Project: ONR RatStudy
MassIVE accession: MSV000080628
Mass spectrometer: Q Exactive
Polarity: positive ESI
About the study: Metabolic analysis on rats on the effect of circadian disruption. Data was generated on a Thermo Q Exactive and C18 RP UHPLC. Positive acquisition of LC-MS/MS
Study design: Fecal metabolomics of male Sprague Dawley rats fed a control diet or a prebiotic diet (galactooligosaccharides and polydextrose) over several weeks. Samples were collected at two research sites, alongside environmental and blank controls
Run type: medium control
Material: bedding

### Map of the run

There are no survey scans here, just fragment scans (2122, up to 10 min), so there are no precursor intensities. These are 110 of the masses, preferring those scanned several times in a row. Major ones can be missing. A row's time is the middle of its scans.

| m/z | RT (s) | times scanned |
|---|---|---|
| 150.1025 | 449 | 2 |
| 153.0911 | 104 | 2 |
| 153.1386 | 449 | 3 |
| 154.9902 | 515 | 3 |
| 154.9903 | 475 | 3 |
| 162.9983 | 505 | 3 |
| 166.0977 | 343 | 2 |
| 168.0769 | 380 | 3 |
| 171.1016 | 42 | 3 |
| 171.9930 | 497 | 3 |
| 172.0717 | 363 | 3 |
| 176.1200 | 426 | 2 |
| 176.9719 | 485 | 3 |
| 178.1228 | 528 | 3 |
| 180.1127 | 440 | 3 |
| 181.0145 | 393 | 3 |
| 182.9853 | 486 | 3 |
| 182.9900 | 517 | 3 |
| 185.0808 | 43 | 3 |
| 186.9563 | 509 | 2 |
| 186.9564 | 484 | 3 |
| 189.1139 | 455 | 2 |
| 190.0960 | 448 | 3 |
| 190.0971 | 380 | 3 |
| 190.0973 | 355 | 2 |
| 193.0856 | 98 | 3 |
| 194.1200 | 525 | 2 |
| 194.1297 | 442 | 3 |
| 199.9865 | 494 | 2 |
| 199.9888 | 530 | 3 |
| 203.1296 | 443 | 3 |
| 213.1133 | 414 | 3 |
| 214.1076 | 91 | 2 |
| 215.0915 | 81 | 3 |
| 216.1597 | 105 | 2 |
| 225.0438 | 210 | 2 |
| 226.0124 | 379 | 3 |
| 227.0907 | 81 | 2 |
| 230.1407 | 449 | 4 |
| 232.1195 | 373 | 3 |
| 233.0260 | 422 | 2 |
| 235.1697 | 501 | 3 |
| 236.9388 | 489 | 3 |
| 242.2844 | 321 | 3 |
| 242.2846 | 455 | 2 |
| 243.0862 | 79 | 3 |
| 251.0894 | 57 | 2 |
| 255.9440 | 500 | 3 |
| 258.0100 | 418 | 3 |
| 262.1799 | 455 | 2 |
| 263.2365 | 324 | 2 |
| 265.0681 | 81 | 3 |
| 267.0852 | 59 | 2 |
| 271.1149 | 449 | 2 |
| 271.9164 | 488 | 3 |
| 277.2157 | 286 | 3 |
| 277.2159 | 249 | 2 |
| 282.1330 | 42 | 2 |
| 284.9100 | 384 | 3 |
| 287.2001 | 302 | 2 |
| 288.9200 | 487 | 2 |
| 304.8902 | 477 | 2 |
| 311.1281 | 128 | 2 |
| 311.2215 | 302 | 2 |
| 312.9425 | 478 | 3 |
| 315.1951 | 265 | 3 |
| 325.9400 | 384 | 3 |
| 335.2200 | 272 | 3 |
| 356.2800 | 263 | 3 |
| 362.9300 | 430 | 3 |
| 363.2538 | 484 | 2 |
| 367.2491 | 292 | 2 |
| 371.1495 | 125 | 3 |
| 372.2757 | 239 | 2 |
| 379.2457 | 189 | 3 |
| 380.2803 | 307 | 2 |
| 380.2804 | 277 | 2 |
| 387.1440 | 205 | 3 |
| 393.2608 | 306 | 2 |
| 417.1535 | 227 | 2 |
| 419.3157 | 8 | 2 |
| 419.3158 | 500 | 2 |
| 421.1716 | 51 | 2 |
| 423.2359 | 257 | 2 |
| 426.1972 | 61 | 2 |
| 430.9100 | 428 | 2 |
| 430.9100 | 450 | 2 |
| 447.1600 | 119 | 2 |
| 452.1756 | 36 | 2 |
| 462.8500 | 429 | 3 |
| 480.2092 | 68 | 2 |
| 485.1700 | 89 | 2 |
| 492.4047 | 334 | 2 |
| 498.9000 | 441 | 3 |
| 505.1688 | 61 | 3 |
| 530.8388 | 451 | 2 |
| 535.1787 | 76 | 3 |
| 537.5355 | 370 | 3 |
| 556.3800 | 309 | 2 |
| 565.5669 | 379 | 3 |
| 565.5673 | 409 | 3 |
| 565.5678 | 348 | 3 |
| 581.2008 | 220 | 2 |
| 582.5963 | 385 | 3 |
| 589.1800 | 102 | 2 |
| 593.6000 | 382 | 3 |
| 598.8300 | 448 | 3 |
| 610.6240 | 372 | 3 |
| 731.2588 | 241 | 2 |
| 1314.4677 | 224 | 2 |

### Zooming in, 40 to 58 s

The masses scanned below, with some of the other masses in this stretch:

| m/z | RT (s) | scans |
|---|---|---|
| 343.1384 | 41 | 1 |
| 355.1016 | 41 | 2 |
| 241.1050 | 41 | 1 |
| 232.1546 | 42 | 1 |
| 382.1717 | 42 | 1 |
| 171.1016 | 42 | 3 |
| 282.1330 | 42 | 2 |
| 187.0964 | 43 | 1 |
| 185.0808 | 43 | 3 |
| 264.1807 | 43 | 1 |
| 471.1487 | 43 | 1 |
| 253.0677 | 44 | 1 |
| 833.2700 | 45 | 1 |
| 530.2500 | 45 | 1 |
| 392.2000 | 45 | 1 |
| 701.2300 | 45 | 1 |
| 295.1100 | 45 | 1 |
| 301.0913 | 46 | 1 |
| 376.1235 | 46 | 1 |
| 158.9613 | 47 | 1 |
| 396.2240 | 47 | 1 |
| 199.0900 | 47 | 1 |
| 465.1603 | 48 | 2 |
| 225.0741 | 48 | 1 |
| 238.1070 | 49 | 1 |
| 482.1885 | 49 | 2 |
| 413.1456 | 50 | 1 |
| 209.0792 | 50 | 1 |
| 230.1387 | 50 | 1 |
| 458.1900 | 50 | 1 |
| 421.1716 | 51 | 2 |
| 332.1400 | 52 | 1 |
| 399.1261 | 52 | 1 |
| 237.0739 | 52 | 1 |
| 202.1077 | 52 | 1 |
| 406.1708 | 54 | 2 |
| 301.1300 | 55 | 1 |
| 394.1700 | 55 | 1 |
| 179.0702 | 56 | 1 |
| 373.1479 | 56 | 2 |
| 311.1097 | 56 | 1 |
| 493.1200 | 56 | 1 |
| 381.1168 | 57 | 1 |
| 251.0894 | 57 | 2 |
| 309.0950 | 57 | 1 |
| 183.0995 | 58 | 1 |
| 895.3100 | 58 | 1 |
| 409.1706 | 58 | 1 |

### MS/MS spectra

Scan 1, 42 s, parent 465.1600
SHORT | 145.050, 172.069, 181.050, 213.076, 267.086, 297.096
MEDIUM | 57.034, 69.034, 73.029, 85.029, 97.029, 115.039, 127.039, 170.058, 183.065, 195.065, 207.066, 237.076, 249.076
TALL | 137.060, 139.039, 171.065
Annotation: Ion C19H29O13+, likely [M+H]+ of C19H28O13; structure open. Estimated probability 0.98.
Annotated peaks:
  57.034 C3H5O+
  69.034 C4H5O+
  73.029 C3H5O2+
  85.029 C4H5O2+
  97.029 C5H5O2+
  115.039 C5H7O3+
  127.039 C6H7O3+
  137.060 C8H9O2+
  139.039 C7H7O3+
  145.050 C6H9O4+
  170.058 C8H10O4+•
  171.065 C8H11O4+
  181.050 C9H9O4+
  183.065 C9H11O4+
  195.065 C10H11O4+
  207.066 C11H11O4+
  213.076 C10H13O5+
  237.076 C12H13O5+
  249.076 C13H13O5+
  267.086 C13H15O6+ (C6H14O7 lost)
  297.096 C14H17O7+ (C5H12O6 lost)
Candidates for C19H28O13 [M+H]+, with the chance of each:
  COc1cc(OC2OC(COC3OCC(O)C(O)C3O)C(O)C(O)C2O)cc(OC)c1O (in silico), p=13%
  none of these, p=87%

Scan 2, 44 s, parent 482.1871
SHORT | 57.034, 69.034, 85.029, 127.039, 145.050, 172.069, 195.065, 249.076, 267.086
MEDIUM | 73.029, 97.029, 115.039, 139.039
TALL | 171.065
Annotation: Comes out with scan 1, and together they fit one molecule, C19H28O13, as [M+H]+ there and [M+NH4]+ here. That would make the ion C19H32NO13+.
Annotated peaks:
  57.034 C3H5O+
  69.034 C4H5O+
  73.029 C3H5O2+
  85.029 C4H5O2+
  97.029 C5H5O2+
  115.039 C5H7O3+
  127.039 C6H7O3+
  139.039 C7H7O3+
  145.050 C6H9O4+
  171.065 C8H11O4+
Candidates for C19H28O13 [M+NH4]+, with the chance of each:
  COc1cc(OC2OC(COC3OCC(O)C(O)C3O)C(O)C(O)C2O)cc(OC)c1O (in silico), p=15%
  COc1cc(O)cc(OC)c1OC1OC(COC2OCC(O)C(O)C2O)C(O)C(O)C1O, p=8%
  none of these, p=77%

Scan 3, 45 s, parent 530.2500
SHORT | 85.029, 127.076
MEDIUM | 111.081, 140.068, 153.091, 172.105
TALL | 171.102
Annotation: Small ions: 127.076 C7H11O2+, 85.029 C4H5O2+. Formula: undetermined. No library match.

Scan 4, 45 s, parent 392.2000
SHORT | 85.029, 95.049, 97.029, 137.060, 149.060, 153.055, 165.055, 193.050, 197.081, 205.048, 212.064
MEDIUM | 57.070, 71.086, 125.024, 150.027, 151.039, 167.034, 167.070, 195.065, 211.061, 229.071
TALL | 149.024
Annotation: Small ions: 125.024 C6H5O3+, 85.029 C4H5O2+, 71.086 C5H11+, 57.070 C4H9+. Formula: undetermined. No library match.

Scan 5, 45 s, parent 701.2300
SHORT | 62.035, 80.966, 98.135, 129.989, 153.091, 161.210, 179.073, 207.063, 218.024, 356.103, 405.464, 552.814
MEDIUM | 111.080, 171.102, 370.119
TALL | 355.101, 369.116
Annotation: Formula: undetermined. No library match.

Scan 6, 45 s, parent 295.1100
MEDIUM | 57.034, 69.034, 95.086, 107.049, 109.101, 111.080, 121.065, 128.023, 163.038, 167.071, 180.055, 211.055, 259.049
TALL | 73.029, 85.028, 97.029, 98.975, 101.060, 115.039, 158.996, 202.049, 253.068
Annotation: Small ions: 115.039 C5H7O3+, 109.101 C8H13+, 107.049 C7H7O+, 95.086 C7H11+, 85.028 C4H5O2+, 73.029 C3H5O2+, 69.034 C4H5O+, 57.034 C3H5O+. Formula: undetermined. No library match.

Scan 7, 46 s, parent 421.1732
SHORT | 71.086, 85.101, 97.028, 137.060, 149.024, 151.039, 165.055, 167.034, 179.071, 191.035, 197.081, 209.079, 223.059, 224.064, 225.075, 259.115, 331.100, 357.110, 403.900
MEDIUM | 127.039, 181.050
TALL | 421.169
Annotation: Small ions: 85.101 C6H13+, 71.086 C5H11+. Formula: undetermined. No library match.

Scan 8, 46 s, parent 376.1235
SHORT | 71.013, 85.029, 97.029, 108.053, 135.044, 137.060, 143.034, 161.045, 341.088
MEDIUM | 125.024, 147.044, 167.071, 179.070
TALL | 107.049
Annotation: Ion C15H22NO10+, likely [M+NH4]+ of C15H18O10; structure open. Estimated probability 0.94.
Annotated peaks:
  71.013 C3H3O2+
  85.029 C4H5O2+
  97.029 C5H5O2+
  107.049 C7H7O+
  125.024 C6H5O3+
  137.060 C8H9O2+
  143.034 C6H7O4+
  147.044 C9H7O2+
  161.045 C6H9O5+
  167.071 C9H11O3+
  179.070 C10H11O3+ (C5H11NO7 lost)
  341.088 C15H17O9+ (H2O + NH3 lost)

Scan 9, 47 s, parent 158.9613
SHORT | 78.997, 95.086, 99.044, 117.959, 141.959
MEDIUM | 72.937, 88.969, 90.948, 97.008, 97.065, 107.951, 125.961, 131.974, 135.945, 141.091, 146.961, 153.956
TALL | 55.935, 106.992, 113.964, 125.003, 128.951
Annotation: Reads as salt cluster ion. Estimated probability 0.80.

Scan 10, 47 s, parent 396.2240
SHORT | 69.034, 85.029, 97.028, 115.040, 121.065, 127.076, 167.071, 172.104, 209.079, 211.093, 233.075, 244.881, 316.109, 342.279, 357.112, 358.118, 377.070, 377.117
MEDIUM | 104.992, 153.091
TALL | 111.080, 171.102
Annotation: Small ions: 127.076 C7H11O2+, 85.029 C4H5O2+, 69.034 C4H5O+. Formula: undetermined. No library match.

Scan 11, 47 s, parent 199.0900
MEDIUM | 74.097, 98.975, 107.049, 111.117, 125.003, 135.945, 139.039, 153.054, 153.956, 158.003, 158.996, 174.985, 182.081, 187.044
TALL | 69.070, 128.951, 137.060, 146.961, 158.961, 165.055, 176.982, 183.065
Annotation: Small ions: 111.117 C8H15+, 74.097 C4H12N+, 69.070 C5H9+. Formula: undetermined. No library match.

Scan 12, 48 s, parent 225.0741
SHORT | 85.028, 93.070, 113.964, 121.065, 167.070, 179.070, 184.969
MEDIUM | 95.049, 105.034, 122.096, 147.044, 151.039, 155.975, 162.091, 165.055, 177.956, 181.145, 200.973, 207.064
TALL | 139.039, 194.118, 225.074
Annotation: Precursor loses H2O to 207.064. Small ions: 93.070 C7H9+, 85.028 C4H5O2+. Formula: undetermined. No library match.

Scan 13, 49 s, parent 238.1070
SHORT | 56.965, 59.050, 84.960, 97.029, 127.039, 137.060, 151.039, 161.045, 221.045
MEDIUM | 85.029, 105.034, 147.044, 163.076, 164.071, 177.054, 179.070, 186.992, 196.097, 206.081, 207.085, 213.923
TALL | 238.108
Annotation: Tentatively Ethopabate, CCOc1cc(NC(C)=O)ccc1C(=O)OC or a related isomer (C12H15NO4, [M+H]+). Estimated probability 0.61.
Annotated peaks:
  59.050 C3H7O+ (C9H9NO3 lost)
  85.029 C4H5O2+ (C8H11NO2 lost)
  97.029 C5H5O2+ (C7H11NO2 lost)
  105.034 C7H5O+ (C5H11NO3 lost)
  127.039 C6H7O3+ (C6H9NO lost)
  137.060 C8H9O2+ (C4H7NO2 lost)
  147.044 C9H7O2+ (C3H9NO2 lost)
  151.039 C8H7O3+ (C4H9NO lost)
  163.076 C10H11O2+ (C2H5NO2 lost)
  164.071 C9H10NO2+ (C3H6O2 lost)
  177.054 C10H9O3+ (C2H7NO lost)
  179.070 C10H11O3+ (C2H5NO lost)
  196.097 C10H14NO3+ (C2H2O lost)
  206.081 C11H12NO3+ (CH4O lost)
  238.108 C12H16NO4+ precursor
Candidates for C12H15NO4 [M+H]+, with the chance of each:
  Ethopabate, CCOc1cc(NC(C)=O)ccc1C(=O)OC, p=25%
  none of these, p=75%

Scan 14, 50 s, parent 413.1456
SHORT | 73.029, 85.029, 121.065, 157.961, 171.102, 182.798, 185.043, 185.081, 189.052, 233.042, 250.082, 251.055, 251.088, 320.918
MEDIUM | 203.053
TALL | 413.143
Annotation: Small ions: 171.102 C9H15O3+, 85.029 C4H5O2+, 73.029 C3H5O2+. Formula: undetermined. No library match.

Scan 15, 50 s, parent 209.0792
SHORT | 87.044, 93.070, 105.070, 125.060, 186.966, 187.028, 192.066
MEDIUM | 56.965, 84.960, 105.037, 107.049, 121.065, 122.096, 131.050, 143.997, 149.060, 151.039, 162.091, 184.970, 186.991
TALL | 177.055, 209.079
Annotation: Small ions: 105.070 C8H9+, 93.070 C7H9+, 87.044 C4H7O2+. Formula: undetermined. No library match.

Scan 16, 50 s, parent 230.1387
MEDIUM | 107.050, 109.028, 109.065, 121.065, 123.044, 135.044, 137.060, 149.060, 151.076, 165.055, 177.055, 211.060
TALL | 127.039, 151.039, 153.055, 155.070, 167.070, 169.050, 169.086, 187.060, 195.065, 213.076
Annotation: Ion C11H20NO4+, likely [M+NH4]+ of C11H16O4; structure open. Estimated probability 0.76.
Annotated peaks:
  107.050 C7H7O+
  109.028 C6H5O2+
  109.065 C7H9O+ (C4H11NO3 lost)
  121.065 C8H9O+
  123.044 C7H7O2+
  127.039 C6H7O3+ (C5H13NO lost)
  135.044 C8H7O2+
  137.060 C8H9O2+
  149.060 C9H9O2+
  151.076 C9H11O2+
  153.055 C8H9O3+
  155.070 C8H11O3+ (C3H9NO lost)
  167.070 C9H11O3+
  169.086 C9H13O3+ (C2H7NO lost)

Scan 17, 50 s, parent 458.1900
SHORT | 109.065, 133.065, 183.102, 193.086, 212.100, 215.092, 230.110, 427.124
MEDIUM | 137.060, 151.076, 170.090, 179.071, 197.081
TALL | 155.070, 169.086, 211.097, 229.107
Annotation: Tentative composition C17H32NO13+. Estimated probability 0.51.
Annotated peaks:
  133.065 C9H9O+
  137.060 C8H9O2+
  151.076 C9H11O2+
  155.070 C8H11O3+
  169.086 C9H13O3+
  179.071 C10H11O3+
  183.102 C10H15O3+
  193.086 C11H13O3+
  197.081 C10H13O4+
  211.097 C11H15O4+
  215.092 C10H15O5+
  229.107 C11H17O5+

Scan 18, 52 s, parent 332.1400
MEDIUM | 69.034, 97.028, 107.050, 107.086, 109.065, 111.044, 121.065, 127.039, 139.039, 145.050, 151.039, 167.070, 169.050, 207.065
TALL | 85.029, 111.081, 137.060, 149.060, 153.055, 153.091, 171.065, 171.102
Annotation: Small ions: 107.086 C8H11+, 107.050 C7H7O+, 85.029 C4H5O2+, 69.034 C4H5O+. Formula: undetermined. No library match.

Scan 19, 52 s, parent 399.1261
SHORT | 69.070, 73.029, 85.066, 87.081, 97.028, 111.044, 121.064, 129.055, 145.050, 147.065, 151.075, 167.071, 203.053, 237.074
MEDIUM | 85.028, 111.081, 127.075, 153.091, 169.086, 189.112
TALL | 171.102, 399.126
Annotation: Tentative formulas, best first: C22H23O5S+ 0.64; C16H24NaO10+ 0.34. The first would be C22H22O5S as [M+H]+. If C22H23O5S+: assigned product ions: 237.074 C16H13S+, 203.053 C12H11OS+, 171.102 C9H15O3+, 169.086 C9H13O3+, 167.071 C9H11O3+, 153.091 C9H13O2+, 147.065 C6H11O4+, 145.050 C6H9O4+, 129.055 C6H9O3+, 127.075 C7H11O2+, 121.064 C8H9O+, 111.081 C7H11O+, 111.044 C6H7O2+, 97.028 C5H5O2+, 85.028 C4H5O2+, 69.070 C5H9+. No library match.

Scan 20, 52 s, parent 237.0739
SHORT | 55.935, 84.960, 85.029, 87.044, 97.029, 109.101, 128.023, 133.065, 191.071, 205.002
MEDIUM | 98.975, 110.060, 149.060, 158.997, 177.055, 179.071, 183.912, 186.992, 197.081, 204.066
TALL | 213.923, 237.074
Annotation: Ion formula C10H14NaO5+; adduct and structure open. Another ion of the same compound would help confirm this.

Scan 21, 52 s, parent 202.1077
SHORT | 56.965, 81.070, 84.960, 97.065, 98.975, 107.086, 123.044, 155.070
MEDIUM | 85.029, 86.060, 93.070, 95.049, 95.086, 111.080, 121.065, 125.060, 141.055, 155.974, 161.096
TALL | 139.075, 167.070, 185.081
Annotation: Ion formula C9H16NO4+; adduct and structure open. Estimated probability 1.00.
Annotated peaks:
  81.070 C6H9+ (C3H7NO4 lost)
  85.029 C4H5O2+ (C5H11NO2 lost)
  93.070 C7H9+ (C2H7NO4 lost)
  95.049 C6H7O+ (C3H9NO3 lost)
  95.086 C7H11+ (C2H5NO4 lost)
  97.065 C6H9O+ (C3H7NO3 lost)
  107.086 C8H11+ (CH5NO4 lost)
  111.080 C7H11O+ (C2H5NO3 lost)
  121.065 C8H9O+
  123.044 C7H7O2+
  125.060 C7H9O2+ (C2H7NO2 lost)
  139.075 C8H11O2+ (CH5NO2 lost)
  141.055 C7H9O3+ (C2H7NO lost)
  155.070 C8H11O3+ (CH5NO lost)
  167.070 C9H11O3+ (H2O + NH3 lost)
  185.081 C9H13O4+ (NH3 lost)

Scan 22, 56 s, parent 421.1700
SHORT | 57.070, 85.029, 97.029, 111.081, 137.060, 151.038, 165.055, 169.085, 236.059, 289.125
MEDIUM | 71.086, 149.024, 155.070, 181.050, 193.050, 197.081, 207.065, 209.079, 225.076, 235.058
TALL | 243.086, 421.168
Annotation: Small ions: 97.029 C5H5O2+, 85.029 C4H5O2+, 71.086 C5H11+, 57.070 C4H9+. Formula: undetermined. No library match.

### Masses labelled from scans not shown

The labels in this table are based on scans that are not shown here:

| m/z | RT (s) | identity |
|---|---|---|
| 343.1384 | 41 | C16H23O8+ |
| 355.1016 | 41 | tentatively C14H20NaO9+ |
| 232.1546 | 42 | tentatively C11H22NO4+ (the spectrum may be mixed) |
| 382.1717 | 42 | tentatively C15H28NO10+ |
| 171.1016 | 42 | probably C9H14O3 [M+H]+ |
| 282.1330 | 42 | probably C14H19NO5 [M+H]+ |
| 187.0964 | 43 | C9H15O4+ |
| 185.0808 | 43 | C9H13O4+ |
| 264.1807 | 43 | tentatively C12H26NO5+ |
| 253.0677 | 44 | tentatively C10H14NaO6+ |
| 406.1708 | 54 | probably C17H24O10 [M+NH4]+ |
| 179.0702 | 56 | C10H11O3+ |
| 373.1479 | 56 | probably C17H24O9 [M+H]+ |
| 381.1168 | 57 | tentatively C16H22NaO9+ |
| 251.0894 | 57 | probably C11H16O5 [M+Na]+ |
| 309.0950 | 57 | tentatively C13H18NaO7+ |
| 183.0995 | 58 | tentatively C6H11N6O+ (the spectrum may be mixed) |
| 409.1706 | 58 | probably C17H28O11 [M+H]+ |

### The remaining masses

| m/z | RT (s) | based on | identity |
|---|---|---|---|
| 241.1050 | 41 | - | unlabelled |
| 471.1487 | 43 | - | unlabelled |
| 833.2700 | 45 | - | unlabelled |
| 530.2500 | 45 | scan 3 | unlabelled |
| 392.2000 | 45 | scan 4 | unlabelled |
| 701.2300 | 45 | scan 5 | unlabelled |
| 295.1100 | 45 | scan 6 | unlabelled |
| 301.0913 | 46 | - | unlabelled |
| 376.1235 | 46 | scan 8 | probably C15H18O10 [M+NH4]+ |
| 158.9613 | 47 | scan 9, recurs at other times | probably a salt cluster ion (perhaps background, or a peak's tail) |
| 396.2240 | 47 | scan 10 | unlabelled |
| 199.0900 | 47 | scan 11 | unlabelled |
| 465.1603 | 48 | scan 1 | probably C19H28O13 [M+H]+ |
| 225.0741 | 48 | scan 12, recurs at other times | unlabelled (perhaps background, or a peak's tail) |
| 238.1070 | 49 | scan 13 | tentatively Ethopabate or an isomer, C12H15NO4 [M+H]+ |
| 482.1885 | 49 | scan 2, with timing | probably [M+NH4]+ of the molecule that gives 465.1603 (C19H28O13) |
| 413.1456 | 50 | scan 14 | unlabelled |
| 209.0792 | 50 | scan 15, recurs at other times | unlabelled (perhaps background, or a peak's tail) |
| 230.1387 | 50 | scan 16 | probably C11H16O4 [M+NH4]+ |
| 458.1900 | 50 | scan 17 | tentatively C17H32NO13+ |
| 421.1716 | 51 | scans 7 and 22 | unlabelled |
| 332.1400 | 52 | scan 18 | unlabelled |
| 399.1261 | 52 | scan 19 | unlabelled |
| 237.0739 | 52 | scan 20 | probably C10H14NaO5+ |
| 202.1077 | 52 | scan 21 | C9H16NO4+ |
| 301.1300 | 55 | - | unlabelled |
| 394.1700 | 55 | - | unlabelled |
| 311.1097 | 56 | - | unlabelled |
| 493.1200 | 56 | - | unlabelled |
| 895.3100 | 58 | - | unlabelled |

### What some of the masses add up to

- At 48 s, 2 masses probably come from one molecule, C19H28O13: 465.1603 [M+H]+ and 482.1885 [M+NH4]+.